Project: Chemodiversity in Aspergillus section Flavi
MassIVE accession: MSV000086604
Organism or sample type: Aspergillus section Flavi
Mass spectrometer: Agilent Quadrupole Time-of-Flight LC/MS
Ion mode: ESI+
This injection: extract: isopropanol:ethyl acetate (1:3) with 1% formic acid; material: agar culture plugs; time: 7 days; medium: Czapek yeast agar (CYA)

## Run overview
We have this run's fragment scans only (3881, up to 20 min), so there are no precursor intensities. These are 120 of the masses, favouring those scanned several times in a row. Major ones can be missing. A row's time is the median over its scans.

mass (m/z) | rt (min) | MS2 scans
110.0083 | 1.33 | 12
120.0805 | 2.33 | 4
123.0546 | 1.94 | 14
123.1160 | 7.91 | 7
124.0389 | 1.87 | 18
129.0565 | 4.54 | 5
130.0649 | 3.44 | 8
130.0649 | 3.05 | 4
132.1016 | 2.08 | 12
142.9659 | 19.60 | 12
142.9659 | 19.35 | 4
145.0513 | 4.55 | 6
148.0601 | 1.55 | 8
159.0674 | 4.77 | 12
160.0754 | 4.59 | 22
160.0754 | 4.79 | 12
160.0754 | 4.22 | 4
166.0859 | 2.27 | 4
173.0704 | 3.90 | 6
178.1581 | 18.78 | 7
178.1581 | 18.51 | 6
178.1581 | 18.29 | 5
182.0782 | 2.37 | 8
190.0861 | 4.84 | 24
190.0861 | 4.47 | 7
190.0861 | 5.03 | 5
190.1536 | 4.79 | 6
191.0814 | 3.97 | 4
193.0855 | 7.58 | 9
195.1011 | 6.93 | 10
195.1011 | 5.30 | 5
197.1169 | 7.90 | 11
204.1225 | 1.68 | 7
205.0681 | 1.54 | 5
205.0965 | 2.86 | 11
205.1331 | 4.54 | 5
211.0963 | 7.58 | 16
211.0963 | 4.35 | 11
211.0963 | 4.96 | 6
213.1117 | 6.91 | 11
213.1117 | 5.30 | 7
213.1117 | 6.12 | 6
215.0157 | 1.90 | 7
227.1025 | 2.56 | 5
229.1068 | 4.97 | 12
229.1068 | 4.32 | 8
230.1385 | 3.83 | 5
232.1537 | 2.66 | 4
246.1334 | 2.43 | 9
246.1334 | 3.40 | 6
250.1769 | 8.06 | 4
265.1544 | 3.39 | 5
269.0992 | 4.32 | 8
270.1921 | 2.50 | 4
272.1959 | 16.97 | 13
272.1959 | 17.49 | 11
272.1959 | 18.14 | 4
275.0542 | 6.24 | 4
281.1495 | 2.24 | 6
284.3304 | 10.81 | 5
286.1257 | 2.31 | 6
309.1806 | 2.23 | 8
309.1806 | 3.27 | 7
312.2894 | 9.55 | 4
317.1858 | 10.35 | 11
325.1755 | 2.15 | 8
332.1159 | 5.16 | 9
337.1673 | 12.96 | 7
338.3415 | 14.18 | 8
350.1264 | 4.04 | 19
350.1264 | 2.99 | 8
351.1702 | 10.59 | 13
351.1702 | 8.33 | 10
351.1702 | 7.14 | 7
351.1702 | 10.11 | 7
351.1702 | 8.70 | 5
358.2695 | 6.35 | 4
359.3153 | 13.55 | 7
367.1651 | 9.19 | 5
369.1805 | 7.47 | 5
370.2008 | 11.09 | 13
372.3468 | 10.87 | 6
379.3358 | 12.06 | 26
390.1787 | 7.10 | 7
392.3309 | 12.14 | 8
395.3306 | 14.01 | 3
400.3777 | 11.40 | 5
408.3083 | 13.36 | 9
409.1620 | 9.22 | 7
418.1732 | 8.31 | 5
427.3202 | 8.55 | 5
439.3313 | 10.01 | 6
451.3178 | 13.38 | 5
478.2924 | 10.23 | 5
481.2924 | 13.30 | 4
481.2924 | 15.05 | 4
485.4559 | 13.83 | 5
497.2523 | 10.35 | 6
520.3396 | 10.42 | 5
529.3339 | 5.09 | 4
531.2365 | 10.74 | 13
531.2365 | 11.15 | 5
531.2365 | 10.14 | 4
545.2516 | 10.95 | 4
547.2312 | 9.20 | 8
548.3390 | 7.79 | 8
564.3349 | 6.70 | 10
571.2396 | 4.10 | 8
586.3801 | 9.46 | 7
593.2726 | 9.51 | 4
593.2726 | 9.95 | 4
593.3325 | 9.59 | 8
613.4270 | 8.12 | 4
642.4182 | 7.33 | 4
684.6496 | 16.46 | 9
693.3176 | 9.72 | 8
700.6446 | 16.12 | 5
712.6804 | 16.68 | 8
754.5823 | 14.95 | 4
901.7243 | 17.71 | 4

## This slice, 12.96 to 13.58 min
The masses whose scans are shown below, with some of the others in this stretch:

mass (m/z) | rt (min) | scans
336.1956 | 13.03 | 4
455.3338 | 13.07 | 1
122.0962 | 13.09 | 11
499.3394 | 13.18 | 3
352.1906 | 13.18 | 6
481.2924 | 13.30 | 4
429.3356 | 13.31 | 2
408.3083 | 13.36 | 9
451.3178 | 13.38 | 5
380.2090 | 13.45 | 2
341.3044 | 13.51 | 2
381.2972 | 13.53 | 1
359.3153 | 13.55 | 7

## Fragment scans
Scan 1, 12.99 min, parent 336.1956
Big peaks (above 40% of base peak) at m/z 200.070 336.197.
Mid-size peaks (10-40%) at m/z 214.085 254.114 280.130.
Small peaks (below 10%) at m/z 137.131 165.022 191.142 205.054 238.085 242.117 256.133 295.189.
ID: Tentatively CC=CC1Oc2c(-c3ccccc3)c[nH]c(=O)c2C2C(C)CCCC12 or a related isomer (C22H25NO2, [M+H]+). This scan alone may not settle the call. Confidence 0.50.
Annotated peaks: 191.142: C13H19O+ loss of C9H7NO; 200.070: C12H10NO2+ loss of C10H16; 214.085: C13H12NO2+ loss of C9H14; 238.085: C15H12NO2+ loss of C7H14; 242.117: C15H16NO2+ loss of C7H10; 256.133: C16H18NO2+ loss of C6H8; 336.197: precursor
Possible structures for C22H25NO2 [M+H]+ (probability): CC=CC1Oc2c(-c3ccccc3)c[nH]c(=O)c2C2C(C)CCCC12, p=0.33; CC1CCCC2C=CC(C)C3(C(=O)NC=C(c4ccccc4)C3=O)C12, p=0.11; CC=CC1Oc2c(-c3ccccc3)c[nH]c(=O)c2C2CC(C)CCC12, p=0.03; not listed, p=0.53

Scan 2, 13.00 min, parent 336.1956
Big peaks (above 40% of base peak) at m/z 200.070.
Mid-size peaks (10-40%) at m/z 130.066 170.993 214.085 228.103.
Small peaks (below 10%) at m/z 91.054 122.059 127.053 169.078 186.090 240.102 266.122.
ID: Tentatively CC=CC1Oc2c(-c3ccccc3)c[nH]c(=O)c2C2C(C)CCCC12 (C22H25NO2, [M+H]+). This scan alone may not settle the call. Confidence 0.52.
Annotated peaks: 91.054: C7H7+; 122.059: C7H8NO+; 127.053: C10H7+; 130.066: C9H8N+; 200.070: C12H10NO2+ loss of C10H16; 214.085: C13H12NO2+ loss of C9H14; 228.103: C14H14NO2+ loss of C8H12; 240.102: C15H14NO2+ loss of C7H12
Possible structures for C22H25NO2 [M+H]+ (probability): CC=CC1Oc2c(-c3ccccc3)c[nH]c(=O)c2C2C(C)CCCC12, p=0.52; not listed, p=0.48

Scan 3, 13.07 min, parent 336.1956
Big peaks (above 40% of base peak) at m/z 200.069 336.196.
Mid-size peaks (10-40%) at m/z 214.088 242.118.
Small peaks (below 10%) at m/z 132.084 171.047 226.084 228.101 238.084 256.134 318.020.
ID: Tentatively CC=CC1Oc2c(-c3ccccc3)c[nH]c(=O)c2C2C(C)CCCC12 (C22H25NO2, [M+H]+). Confidence 0.56.
Annotated peaks: 200.069: C12H10NO2+ loss of C10H16; 226.084: C14H12NO2+ loss of C8H14; 228.101: C14H14NO2+ loss of C8H12; 238.084: C15H12NO2+ loss of C7H14; 242.118: C15H16NO2+ loss of C7H10; 256.134: C16H18NO2+ loss of C6H8; 336.196: precursor
Possible structures for C22H25NO2 [M+H]+ (probability): CC=CC1Oc2c(-c3ccccc3)c[nH]c(=O)c2C2C(C)CCCC12, p=0.56; CC1CCCC2C=CC(C)C3(C(=O)NC=C(c4ccccc4)C3=O)C12, p=0.03; not listed, p=0.41

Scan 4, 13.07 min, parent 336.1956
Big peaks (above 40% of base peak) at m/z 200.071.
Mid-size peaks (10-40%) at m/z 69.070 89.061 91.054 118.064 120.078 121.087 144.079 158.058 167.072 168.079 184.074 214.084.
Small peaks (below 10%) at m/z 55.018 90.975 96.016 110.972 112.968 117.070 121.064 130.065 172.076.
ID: Best ion formula, uncertain: C22H26NO2+. Confidence 0.55.
Annotated peaks: 55.018: C3H3O+; 69.070: C5H9+; 91.054: C7H7+; 117.070: C9H9+; 121.064: C8H9O+; 130.065: C9H8N+; 167.072: C12H9N+•; 172.076: C11H10NO+ loss of C11H16O; 200.071: C12H10NO2+ loss of C10H16; 214.084: C13H12NO2+ loss of C9H14

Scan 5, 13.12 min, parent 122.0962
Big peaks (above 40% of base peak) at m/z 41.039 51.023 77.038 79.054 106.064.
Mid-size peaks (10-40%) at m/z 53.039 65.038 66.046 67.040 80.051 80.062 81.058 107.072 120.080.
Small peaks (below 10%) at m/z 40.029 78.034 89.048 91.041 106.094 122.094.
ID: Ion C8H12N+, likely [M+H]+ of C8H11N; structure open. Confidence 0.98. Likely class: Pyridines and derivatives.
Annotated peaks: 41.039: C3H5+ loss of C5H7N; 51.023: C4H3+ loss of C4H9N; 53.039: C4H5+ loss of C4H7N; 65.038: C5H5+ loss of C3H7N; 77.038: C6H5+ loss of C2H7N; 78.034: C5H4N+ loss of C3H8; 79.054: C6H7+ loss of C2H5N; 107.072: C7H9N+•
Possible structures for C8H11N [M+H]+ (probability): 2,4,6-Trimethylpyridine, Cc1cc(C)nc(C)c1, p=0.28; 2,3,6-trimethylpyridine, Cc1ccc(C)c(C)n1, p=0.06; 2,3,5-Trimethylpyridine, Cc1cnc(C)c(C)c1, p=0.04; not listed, p=0.62

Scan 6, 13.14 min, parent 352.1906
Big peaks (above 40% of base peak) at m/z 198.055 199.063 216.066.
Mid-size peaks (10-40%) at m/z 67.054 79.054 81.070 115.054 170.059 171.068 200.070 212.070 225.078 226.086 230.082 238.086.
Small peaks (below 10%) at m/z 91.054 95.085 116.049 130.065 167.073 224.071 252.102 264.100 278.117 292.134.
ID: Best ion formula, uncertain: C22H26NO3+. Confidence 0.81.
Annotated peaks: 67.054: C5H7+; 79.054: C6H7+; 81.070: C6H9+; 91.054: C7H7+; 95.085: C7H11+; 115.054: C9H7+; 116.049: C8H6N+; 130.065: C9H8N+; 170.059: C11H8NO+ loss of C11H18O2; 171.068: C11H9NO+•; 198.055: C12H8NO2+ loss of C10H18O; 199.063: C12H9NO2+•; 200.070: C12H10NO2+ loss of C10H16O; 212.070: C13H10NO2+ loss of C9H16O; 216.066: C12H10NO3+ loss of C10H16; 224.071: C14H10NO2+ loss of C8H16O; 225.078: C14H11NO2+•; 226.086: C14H12NO2+ loss of C8H14O; 230.082: C13H12NO3+ loss of C9H14; 238.086: C15H12NO2+ loss of C7H14O; 252.102: C16H14NO2+ loss of C6H12O; 264.100: C17H14NO2+ loss of C5H12O; 278.117: C18H16NO2+ loss of C4H10O; 292.134: C19H18NO2+ loss of C3H8O

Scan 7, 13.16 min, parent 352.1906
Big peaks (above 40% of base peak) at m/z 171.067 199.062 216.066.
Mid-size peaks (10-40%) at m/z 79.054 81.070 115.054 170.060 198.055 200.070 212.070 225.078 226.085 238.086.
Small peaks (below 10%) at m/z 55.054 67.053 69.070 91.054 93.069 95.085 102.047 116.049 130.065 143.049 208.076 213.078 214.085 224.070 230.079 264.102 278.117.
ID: Best ion formula, uncertain: C22H26NO3+. Confidence 0.81.
Annotated peaks: 55.054: C4H7+; 67.053: C5H7+; 69.070: C5H9+; 79.054: C6H7+; 81.070: C6H9+; 91.054: C7H7+; 93.069: C7H9+; 95.085: C7H11+; 115.054: C9H7+; 116.049: C8H6N+; 130.065: C9H8N+; 143.049: C10H7O+; 170.060: C11H8NO+ loss of C11H18O2; 171.067: C11H9NO+•; 198.055: C12H8NO2+ loss of C10H18O; 199.062: C12H9NO2+•; 200.070: C12H10NO2+ loss of C10H16O; 208.076: C14H10NO+ loss of C8H16O2; 212.070: C13H10NO2+ loss of C9H16O; 214.085: C13H12NO2+ loss of C9H14O; 216.066: C12H10NO3+ loss of C10H16; 224.070: C14H10NO2+ loss of C8H16O; 225.078: C14H11NO2+•; 226.085: C14H12NO2+ loss of C8H14O; 238.086: C15H12NO2+ loss of C7H14O; 264.102: C17H14NO2+ loss of C5H12O; 278.117: C18H16NO2+ loss of C4H10O

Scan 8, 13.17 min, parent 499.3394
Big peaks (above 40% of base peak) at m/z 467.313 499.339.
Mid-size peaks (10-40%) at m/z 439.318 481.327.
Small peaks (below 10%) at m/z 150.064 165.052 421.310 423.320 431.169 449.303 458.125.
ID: Ion C29H48NaO5+, likely [M+Na]+ of C29H48O5; structure open. Confidence 0.83.
Annotated peaks: 165.052: C7H10NaO3+; 421.310: C29H41O2+; 423.320: C27H44NaO2+ loss of C2H4O3; 439.318: C27H44NaO3+ loss of C2H4O2; 467.313: C28H44NaO4+ loss of CH4O; 481.327: C29H46NaO4+ loss of H2O; 499.339: precursor
Possible structures for C29H48O5 [M+Na]+ (probability): CCCC(C)C1OC1CC(C)C=CC=C(C)C1OC(=O)CC(O)CCC(C)(OC)CC=CC1C, p=0.30; COC1C=C2C3(O)CCC(C(C)C=CC(C)C(C)C)C3(C)CCC2(O)C2(C)CCC(O)CC12O, p=0.06; not listed, p=0.64

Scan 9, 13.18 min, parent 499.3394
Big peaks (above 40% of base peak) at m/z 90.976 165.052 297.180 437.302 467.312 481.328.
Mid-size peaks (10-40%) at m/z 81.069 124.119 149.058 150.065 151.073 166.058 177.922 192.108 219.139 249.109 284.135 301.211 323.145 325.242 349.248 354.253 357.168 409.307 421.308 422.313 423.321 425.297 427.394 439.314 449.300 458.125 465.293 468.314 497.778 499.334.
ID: Best ion formula, uncertain: C31H47O5+. Some main peaks are unassigned, so the spectrum may be mixed.

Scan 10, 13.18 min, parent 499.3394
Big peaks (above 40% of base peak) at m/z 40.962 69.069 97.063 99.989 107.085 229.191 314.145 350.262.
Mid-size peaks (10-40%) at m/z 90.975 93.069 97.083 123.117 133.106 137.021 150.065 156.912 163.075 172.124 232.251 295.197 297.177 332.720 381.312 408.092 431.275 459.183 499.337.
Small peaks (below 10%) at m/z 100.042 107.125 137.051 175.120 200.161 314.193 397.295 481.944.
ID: Best ion formula, uncertain: C31H47O5+. Some main peaks are unassigned, so the spectrum may be mixed.

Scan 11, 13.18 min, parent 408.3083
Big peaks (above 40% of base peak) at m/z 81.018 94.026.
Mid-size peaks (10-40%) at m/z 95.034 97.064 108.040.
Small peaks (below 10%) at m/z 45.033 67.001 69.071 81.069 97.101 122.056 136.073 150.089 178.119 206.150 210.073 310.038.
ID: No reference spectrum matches. Tentative formulas, best first: C24H42NO4+ 0.33. By mass alone: 97.101 C7H13+, 95.034 C3H3N4+, 69.071 C5H9+, 45.033 C2H5O+.

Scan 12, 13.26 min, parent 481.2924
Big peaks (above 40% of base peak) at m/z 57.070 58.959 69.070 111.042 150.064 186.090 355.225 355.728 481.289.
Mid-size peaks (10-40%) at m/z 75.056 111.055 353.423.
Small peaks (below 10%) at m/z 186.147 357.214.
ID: Ion C28H42NaO5+, likely [M+Na]+ of C28H42O5; structure open. This scan alone may not settle the call. Confidence 0.71.
Annotated peaks: 57.070: C4H9+; 69.070: C5H9+; 111.042: C4H8NaO2+; 481.289: precursor
Possible structures for C28H42O5 [M+Na]+ (probability): Chaxine B, CC(C)C(C)C=CC(C)C1CCC2C(=CC(=O)OC3(C)CCC(O)CC3=O)C(=O)CCC21C, p=0.26; not listed, p=0.74

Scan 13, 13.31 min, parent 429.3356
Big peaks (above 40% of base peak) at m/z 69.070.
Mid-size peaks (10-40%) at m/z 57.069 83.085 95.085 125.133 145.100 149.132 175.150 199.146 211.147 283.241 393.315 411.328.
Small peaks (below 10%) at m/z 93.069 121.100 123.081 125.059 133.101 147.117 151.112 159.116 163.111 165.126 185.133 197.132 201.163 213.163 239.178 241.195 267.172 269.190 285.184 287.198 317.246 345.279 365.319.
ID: The ion is C28H45O3+. Confidence 1.00.
Annotated peaks: 57.069: C4H9+; 69.070: C5H9+; 83.085: C6H11+; 93.069: C7H9+; 95.085: C7H11+; 125.059: C7H9O2+; 125.133: C9H17+; 133.101: C10H13+; 145.100: C11H13+; 147.117: C11H15+; 149.132: C11H17+; 151.112: C10H15O+; 159.116: C12H15+; 163.111: C11H15O+; 185.133: C14H17+; 197.132: C15H17+; 201.163: C15H21+; 211.147: C16H19+; 213.163: C16H21+; 239.178: C18H23+ loss of C10H22O3; 241.195: C18H25+ loss of C10H20O3; 269.190: C19H25O+ loss of C9H20O2; 283.241: C21H31+ loss of C7H14O3; 285.184: C19H25O2+ loss of C9H20O; 287.198: C19H27O2+ loss of C9H18O; 317.246: C21H33O2+ loss of C7H12O; 345.279: C23H37O2+ loss of C5H8O; 365.319: C27H41+ loss of CH2O2 + H2O; 393.315: C28H41O+ loss of 2 H2O; 411.328: C28H43O2+ loss of H2O

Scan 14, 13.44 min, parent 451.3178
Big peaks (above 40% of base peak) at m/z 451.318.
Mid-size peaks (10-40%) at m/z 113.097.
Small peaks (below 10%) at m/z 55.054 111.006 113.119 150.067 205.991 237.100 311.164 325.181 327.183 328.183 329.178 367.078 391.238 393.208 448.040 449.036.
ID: Best ion formula, uncertain: C28H44NaO3+. Another ion of the same compound would help confirm this.

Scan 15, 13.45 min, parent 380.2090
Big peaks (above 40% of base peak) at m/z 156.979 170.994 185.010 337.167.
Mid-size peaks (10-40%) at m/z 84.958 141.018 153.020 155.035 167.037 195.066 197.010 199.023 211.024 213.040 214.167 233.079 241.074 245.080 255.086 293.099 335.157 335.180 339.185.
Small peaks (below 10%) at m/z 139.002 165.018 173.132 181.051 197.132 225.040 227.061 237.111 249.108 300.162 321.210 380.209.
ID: Likely iron adduct ion: FeC16H38NO5+. This scan alone may not settle the call. Confidence 0.80.

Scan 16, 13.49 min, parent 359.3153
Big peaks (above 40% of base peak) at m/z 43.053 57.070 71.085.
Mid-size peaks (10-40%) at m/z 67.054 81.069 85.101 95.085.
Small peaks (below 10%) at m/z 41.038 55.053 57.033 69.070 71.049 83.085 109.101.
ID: Ion C21H43O4+, likely [M+H]+ of C21H42O4; structure open. Confidence 0.99. Likely class: Glycerolipids.
Annotated peaks: 41.038: C3H5+; 43.053: C3H7+; 55.053: C4H7+; 57.033: C3H5O+; 57.070: C4H9+; 67.054: C5H7+; 69.070: C5H9+; 71.049: C4H7O+; 71.085: C5H11+; 81.069: C6H9+; 83.085: C6H11+; 85.101: C6H13+; 95.085: C7H11+; 109.101: C8H13+

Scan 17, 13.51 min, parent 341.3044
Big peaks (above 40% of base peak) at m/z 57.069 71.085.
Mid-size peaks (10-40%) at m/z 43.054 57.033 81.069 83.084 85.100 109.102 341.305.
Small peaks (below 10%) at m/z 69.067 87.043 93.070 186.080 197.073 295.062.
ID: Comes out with scan 16, and the two masses fit one molecule, C21H42O4, as [M+H]+ there and [M+H-H2O]+ here. That would make the ion C21H41O3+.
Annotated peaks: 43.054: C3H7+; 57.033: C3H5O+; 57.069: C4H9+; 71.085: C5H11+; 85.100: C6H13+; 87.043: C4H7O2+; 93.070: C7H9+; 109.102: C8H13+; 341.305: precursor
Possible structures for C21H40O3 [M+H]+ (probability): Glycidyl stearate, CCCCCCCCCCCCCCCCCC(=O)OCC1CO1, p=0.33; oxiran-2-ylmethyl 16-methylheptadecanoate, CC(C)CCCCCCCCCCCCCCC(=O)OCC1CO1, p=0.04; oxiran-2-ylmethyl 2-octyldecanoate, CCCCCCCCC(CCCCCCCC)C(=O)OCC1CO1, p=0.04; not listed, p=0.59

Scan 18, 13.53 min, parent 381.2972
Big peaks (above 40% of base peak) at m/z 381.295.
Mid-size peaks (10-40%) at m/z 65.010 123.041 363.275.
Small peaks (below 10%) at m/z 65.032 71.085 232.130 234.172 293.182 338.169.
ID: Appears at about the same time as scan 16, and the two masses fit one molecule, C21H42O4, as [M+H]+ there and [M+Na]+ here. So this ion is probably C21H42NaO4+.

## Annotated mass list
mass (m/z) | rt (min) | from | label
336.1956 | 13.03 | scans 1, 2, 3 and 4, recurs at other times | tentatively CC=CC1Oc2c(-c3ccccc3)c[nH]c(=O)c2C2C(C)CCCC12 or an isomer, C22H25NO2 [M+H]+ (perhaps background, or a peak's tail)
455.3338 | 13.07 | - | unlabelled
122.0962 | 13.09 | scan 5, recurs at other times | probably C8H11N [M+H]+ (perhaps background, or a peak's tail)
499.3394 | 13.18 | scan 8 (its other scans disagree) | probably C29H48O5 [M+Na]+
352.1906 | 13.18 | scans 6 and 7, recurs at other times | tentatively C22H26NO3+ (perhaps background, or a peak's tail)
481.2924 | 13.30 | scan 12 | probably C28H42O5 [M+Na]+
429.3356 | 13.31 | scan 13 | C28H45O3+
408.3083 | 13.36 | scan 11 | unlabelled
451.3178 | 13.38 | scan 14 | tentatively C28H44NaO3+
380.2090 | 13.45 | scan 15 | probably an iron adduct ion
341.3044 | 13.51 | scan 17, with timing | probably [M+H-H2O]+ of the molecule that gives 359.3153 (C21H42O4)
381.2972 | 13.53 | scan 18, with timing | probably [M+Na]+ of the molecule that gives 359.3153 (C21H42O4)
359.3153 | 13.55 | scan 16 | probably C21H42O4 [M+H]+

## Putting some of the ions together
- At 13.55 min, 3 masses probably come from one molecule, C21H42O4: 359.3153 [M+H]+, 381.2972 [M+Na]+ and 341.3044 [M+H-H2O]+.